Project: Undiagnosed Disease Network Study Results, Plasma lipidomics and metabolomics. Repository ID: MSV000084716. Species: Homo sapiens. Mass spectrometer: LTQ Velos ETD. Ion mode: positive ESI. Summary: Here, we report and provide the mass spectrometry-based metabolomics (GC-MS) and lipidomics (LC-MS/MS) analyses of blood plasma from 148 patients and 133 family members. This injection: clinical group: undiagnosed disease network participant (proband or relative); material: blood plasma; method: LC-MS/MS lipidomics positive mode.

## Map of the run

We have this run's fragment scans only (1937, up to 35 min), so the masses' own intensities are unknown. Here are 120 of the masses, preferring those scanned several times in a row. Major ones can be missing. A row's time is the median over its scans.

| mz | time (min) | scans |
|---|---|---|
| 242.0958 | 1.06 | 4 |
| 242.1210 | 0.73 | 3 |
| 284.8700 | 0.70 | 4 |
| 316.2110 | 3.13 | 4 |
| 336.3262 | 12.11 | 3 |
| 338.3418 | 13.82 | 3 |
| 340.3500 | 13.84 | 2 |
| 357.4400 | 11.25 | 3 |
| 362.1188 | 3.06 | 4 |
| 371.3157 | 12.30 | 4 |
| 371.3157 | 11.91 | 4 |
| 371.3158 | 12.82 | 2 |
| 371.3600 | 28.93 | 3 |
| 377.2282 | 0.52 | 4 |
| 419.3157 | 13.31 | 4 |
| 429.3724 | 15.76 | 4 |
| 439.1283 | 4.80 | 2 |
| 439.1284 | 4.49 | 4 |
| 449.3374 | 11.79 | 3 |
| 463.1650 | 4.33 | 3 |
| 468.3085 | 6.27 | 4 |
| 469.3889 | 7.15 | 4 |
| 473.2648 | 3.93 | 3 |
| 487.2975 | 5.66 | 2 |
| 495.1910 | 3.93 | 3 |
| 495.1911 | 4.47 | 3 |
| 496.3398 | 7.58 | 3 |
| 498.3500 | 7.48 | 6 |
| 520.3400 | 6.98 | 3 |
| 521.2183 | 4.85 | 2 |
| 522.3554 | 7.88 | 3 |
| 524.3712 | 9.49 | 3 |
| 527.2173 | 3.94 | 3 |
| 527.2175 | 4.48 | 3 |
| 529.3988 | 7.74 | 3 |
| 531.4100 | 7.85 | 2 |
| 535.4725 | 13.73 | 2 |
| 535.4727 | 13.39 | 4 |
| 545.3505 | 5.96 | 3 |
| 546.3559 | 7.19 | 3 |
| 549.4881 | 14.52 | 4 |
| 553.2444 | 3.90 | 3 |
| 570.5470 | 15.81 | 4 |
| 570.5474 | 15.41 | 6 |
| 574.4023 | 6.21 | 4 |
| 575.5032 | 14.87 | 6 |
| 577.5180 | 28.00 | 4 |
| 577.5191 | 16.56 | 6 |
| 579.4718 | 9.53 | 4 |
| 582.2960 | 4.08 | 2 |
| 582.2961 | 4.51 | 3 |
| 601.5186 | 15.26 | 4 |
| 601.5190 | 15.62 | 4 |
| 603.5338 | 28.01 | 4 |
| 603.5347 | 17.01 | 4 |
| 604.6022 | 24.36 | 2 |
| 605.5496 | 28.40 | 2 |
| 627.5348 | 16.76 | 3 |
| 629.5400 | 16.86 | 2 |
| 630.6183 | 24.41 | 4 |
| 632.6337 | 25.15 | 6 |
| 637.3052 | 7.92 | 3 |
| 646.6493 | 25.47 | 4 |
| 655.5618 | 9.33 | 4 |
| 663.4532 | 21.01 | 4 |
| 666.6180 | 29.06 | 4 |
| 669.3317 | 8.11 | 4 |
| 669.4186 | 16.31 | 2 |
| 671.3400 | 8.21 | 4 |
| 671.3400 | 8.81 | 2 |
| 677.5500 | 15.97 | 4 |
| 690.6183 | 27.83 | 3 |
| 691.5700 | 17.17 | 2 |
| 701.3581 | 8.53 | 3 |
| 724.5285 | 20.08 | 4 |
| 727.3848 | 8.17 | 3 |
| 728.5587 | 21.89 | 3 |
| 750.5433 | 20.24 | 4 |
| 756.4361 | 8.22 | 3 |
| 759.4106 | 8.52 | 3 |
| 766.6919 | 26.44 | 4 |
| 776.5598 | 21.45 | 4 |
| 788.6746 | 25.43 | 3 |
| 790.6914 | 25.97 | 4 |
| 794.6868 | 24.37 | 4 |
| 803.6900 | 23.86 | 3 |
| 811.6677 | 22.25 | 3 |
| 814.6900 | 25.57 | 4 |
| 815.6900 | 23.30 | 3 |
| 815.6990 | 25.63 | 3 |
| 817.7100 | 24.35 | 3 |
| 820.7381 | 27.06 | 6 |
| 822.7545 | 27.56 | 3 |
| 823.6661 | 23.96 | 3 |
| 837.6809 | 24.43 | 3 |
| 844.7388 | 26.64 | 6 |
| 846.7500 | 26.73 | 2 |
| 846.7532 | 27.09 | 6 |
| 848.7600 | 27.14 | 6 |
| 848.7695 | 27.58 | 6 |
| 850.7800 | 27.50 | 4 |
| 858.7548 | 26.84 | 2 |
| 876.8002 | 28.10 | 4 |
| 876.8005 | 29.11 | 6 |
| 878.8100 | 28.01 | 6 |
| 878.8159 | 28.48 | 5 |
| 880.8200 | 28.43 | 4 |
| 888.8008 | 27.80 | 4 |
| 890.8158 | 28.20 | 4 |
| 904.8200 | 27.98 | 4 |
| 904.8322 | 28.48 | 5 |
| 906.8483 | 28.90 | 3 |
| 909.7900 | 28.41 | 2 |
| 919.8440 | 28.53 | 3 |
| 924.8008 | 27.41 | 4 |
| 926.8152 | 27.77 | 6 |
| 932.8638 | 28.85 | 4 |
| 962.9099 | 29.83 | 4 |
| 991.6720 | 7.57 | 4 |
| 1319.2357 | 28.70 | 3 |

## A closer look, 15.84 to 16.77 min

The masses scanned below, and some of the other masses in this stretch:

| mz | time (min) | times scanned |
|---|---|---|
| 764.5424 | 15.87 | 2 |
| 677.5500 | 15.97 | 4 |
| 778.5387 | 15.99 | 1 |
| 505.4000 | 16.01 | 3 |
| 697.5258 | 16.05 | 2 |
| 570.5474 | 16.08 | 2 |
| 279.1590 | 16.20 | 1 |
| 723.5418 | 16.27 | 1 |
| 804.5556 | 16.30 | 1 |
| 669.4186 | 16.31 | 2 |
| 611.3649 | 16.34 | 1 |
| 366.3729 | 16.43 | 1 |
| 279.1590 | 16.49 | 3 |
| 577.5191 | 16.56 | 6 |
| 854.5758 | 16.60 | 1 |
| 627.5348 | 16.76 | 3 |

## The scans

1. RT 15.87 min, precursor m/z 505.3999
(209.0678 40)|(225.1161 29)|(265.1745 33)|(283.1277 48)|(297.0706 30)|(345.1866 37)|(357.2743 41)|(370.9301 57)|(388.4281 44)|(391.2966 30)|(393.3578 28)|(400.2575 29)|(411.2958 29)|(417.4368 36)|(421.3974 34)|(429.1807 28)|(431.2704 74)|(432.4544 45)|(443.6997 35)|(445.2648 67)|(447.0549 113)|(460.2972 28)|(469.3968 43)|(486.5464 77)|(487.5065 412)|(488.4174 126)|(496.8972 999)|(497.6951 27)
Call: Best ion formula, uncertain: C30H53N2O4+. A better scan would help confirm this. Some main peaks are unassigned, so the spectrum may be mixed.

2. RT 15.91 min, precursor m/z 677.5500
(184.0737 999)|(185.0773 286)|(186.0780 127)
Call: Best ion formula, uncertain: C37H76N2O6P+. What was isolated is the M+2 isotope of that ion.

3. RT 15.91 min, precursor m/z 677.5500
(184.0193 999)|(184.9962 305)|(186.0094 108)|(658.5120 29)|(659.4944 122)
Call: Best ion formula, uncertain: C37H76N2O6P+. What was isolated is the M+2 isotope of that ion.

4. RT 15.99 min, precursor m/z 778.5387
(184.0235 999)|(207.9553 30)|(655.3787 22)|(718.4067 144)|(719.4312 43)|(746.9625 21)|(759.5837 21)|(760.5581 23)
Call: A weak lead: PC 36:6, C44H76NO8P, [M+H]+. A better scan would help confirm this.

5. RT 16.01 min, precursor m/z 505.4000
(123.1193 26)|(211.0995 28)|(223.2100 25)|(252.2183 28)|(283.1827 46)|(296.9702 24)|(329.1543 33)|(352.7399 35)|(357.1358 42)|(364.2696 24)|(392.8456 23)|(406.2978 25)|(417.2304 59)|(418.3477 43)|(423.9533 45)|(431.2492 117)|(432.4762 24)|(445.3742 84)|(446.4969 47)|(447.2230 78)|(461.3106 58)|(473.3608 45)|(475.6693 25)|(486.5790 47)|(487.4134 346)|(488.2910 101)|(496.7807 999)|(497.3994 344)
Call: Best ion formula, uncertain: C30H53N2O4+. A better scan would help confirm this. Some main peaks are unassigned, so the spectrum may be mixed.

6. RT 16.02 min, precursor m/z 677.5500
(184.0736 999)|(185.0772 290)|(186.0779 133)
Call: Best ion formula, uncertain: C37H76N2O6P+. What was isolated is the M+2 isotope of that ion.

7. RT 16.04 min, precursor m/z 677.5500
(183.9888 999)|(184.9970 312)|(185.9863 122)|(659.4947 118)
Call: Reads as inorganic or metal-containing ion. A better scan would help confirm this.

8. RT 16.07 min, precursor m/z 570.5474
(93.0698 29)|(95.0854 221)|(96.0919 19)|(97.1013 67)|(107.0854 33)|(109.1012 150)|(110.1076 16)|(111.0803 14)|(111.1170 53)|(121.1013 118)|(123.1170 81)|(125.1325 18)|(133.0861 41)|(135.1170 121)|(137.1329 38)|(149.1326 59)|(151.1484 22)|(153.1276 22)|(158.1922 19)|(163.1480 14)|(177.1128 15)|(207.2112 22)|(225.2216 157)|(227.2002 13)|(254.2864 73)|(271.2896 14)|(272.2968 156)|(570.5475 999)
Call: Small ions: 135.1170 C10H15+, 123.1170 C9H15+, 121.1013 C9H13+, 109.1012 C8H13+, 95.0854 C7H11+. Formula: undetermined. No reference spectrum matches.

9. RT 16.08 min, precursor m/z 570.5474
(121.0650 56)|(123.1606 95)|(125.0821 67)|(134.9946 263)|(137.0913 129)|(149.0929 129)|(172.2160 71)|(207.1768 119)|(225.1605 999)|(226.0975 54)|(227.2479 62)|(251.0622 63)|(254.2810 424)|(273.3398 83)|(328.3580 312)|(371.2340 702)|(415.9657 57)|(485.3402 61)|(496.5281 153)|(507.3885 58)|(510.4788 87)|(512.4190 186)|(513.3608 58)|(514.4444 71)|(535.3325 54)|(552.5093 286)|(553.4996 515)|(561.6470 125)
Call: Small ions: 125.0821 C5H9N4+, 121.0650 C8H9O+. Formula: undetermined. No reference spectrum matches.

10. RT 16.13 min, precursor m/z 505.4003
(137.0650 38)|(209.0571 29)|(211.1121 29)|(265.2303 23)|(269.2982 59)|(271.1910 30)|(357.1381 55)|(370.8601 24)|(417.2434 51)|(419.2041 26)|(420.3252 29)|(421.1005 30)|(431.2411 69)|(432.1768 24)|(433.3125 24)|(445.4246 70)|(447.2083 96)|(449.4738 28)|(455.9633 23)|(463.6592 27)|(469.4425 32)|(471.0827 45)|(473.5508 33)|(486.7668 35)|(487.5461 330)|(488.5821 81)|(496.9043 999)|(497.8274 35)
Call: Best ion formula, uncertain: C30H53N2O4+. A better scan would help confirm this. Some main peaks are unassigned, so the spectrum may be mixed.

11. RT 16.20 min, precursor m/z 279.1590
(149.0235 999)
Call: C16H23O4+; most likely C16H22O4 as [M+H]+. No structure assigned. Class: Benzene and substituted derivatives.
Structure candidates for C16H22O4 [M+H]+, most likely first: Dibutyl phthalate, CCCCOC(=O)c1ccccc1C(=O)OCCCC 0.32 | Octyl hydrogen phthalate, CCCCCCCCOC(=O)c1ccccc1C(=O)O 0.06 | Diisobutyl phthalate, CC(C)COC(=O)c1ccccc1C(=O)OCC(C)C 0.05 | other 0.57

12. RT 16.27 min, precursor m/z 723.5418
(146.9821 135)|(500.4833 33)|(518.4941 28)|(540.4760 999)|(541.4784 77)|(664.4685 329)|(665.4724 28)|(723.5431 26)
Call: Precursor loses C3H9N to 664.4685. A weak lead: SM 34:2;O2, C39H77N2O6P, [M+Na]+.

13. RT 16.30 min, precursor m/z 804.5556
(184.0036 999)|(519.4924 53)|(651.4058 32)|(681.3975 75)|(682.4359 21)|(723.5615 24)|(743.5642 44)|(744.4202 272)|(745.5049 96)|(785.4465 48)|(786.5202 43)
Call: A weak lead: PC 38:7, C46H78NO8P, [M+H]+. A better scan would help confirm this.

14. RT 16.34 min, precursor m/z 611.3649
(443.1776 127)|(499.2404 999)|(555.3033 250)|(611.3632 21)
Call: Precursor loses C4H8 to 555.3033. Best ion formula, uncertain: C40H52O3P+. Class: Benzene and substituted derivatives.
Structure candidates for C40H51O3P [M+H]+, most likely first: CC(C)(C)c1ccc(OP(Oc2ccc(-c3ccccc3)cc2)Oc2ccc(C(C)(C)C)cc2C(C)(C)C)c(C(C)(C)C)c1 (in silico) 0.10 | other 0.90

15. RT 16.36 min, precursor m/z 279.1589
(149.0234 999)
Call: C16H23O4+; most likely C16H22O4 as [M+H]+. No structure assigned. Class: Benzene and substituted derivatives.
Structure candidates for C16H22O4 [M+H]+, most likely first: Dibutyl phthalate, CCCCOC(=O)c1ccccc1C(=O)OCCCC 0.27 | Diisobutyl phthalate, CC(C)COC(=O)c1ccccc1C(=O)OCC(C)C 0.07 | Octyl hydrogen phthalate, CCCCCCCCOC(=O)c1ccccc1C(=O)O 0.06 | MEHP, CCCCC(CC)COC(=O)c1ccccc1C(=O)O 0.05 | other 0.55

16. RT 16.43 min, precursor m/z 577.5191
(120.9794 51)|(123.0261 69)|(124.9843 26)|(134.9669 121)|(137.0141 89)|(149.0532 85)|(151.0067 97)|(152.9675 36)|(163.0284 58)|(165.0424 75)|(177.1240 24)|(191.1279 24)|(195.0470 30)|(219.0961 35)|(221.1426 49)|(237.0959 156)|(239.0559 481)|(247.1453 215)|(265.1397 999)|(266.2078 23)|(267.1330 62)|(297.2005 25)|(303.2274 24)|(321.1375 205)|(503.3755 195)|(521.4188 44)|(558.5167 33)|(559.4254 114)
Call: Composition C37H69O4+; not identified further. A better scan would help confirm this. Some main peaks are unassigned, so the spectrum may be mixed.

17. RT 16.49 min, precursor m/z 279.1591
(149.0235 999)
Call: C16H23O4+; most likely C16H22O4 as [M+H]+. No structure assigned. Class: Benzene and substituted derivatives.
Structure candidates for C16H22O4 [M+H]+, most likely first: Dibutyl phthalate, CCCCOC(=O)c1ccccc1C(=O)OCCCC 0.27 | Diisobutyl phthalate, CC(C)COC(=O)c1ccccc1C(=O)OCC(C)C 0.06 | Octyl hydrogen phthalate, CCCCCCCCOC(=O)c1ccccc1C(=O)O 0.05 | other 0.62

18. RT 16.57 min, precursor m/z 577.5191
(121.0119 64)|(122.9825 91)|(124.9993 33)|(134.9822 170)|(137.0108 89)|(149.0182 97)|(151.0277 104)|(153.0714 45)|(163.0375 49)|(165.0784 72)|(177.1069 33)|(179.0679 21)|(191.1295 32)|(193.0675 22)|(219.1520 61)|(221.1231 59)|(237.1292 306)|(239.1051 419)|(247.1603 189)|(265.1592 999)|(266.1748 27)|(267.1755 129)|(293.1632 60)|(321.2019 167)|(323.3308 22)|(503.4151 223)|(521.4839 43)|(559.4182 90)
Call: Composition C37H69O4+; not identified further. A better scan would help confirm this.

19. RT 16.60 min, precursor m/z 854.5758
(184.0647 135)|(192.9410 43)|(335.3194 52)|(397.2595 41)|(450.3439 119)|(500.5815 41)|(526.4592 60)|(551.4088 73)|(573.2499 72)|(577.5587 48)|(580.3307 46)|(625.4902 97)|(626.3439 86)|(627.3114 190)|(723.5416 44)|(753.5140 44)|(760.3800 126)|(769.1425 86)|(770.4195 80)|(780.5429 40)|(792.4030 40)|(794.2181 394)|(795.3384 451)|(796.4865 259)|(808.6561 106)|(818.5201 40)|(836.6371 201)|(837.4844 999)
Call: Best ion formula, uncertain: C43H85NO13P+. This ion alone may not settle the call. Some main peaks are unassigned, so the spectrum may be mixed.

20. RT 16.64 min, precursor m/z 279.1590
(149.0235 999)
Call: C16H23O4+; most likely C16H22O4 as [M+H]+. No structure assigned. Class: Benzene and substituted derivatives. A better scan would help confirm this.
Structure candidates for C16H22O4 [M+H]+, most likely first: Dibutyl phthalate, CCCCOC(=O)c1ccccc1C(=O)OCCCC 0.25 | Diisobutyl phthalate, CC(C)COC(=O)c1ccccc1C(=O)OCC(C)C 0.05 | Octyl hydrogen phthalate, CCCCCCCCOC(=O)c1ccccc1C(=O)O 0.04 | other 0.66

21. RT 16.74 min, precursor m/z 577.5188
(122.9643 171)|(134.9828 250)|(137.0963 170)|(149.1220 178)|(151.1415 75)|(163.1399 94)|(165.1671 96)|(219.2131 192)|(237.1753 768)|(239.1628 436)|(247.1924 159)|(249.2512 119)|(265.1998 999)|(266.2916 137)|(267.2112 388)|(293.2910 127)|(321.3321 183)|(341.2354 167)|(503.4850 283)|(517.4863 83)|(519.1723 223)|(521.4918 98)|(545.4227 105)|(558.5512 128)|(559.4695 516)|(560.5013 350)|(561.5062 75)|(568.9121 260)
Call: Composition C37H69O4+; not identified further. A better scan would help confirm this. Some main peaks are unassigned, so the spectrum may be mixed.

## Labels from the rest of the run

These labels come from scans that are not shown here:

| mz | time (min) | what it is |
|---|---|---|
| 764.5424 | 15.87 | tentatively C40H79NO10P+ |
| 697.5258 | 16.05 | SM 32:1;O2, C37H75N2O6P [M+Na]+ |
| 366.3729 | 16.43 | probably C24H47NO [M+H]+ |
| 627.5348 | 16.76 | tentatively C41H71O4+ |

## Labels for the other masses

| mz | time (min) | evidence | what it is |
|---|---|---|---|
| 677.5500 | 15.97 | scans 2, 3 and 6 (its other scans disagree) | perhaps an isotope peak of C37H76N2O6P+ |
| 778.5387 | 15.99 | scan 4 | tentatively PC 36:6, C44H76NO8P [M+H]+ |
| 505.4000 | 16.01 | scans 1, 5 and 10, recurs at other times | tentatively C30H53N2O4+ (the spectrum may be mixed) (perhaps background, or a peak's tail) |
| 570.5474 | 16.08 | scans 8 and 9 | unknown |
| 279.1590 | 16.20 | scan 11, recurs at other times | probably C16H22O4 [M+H]+ (perhaps background, or a peak's tail) |
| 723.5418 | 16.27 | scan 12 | tentatively SM 34:2;O2, C39H77N2O6P [M+Na]+ |
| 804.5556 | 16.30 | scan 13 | tentatively PC 38:7, C46H78NO8P [M+H]+ |
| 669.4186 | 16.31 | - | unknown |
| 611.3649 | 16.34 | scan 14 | tentatively C40H52O3P+ |
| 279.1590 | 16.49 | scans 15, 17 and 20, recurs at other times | probably C16H22O4 [M+H]+ (perhaps background, or a peak's tail) |
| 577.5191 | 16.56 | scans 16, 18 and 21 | probably C37H69O4+ (the spectrum may be mixed) |
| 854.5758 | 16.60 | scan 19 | tentatively C43H85NO13P+ (the spectrum may be mixed) |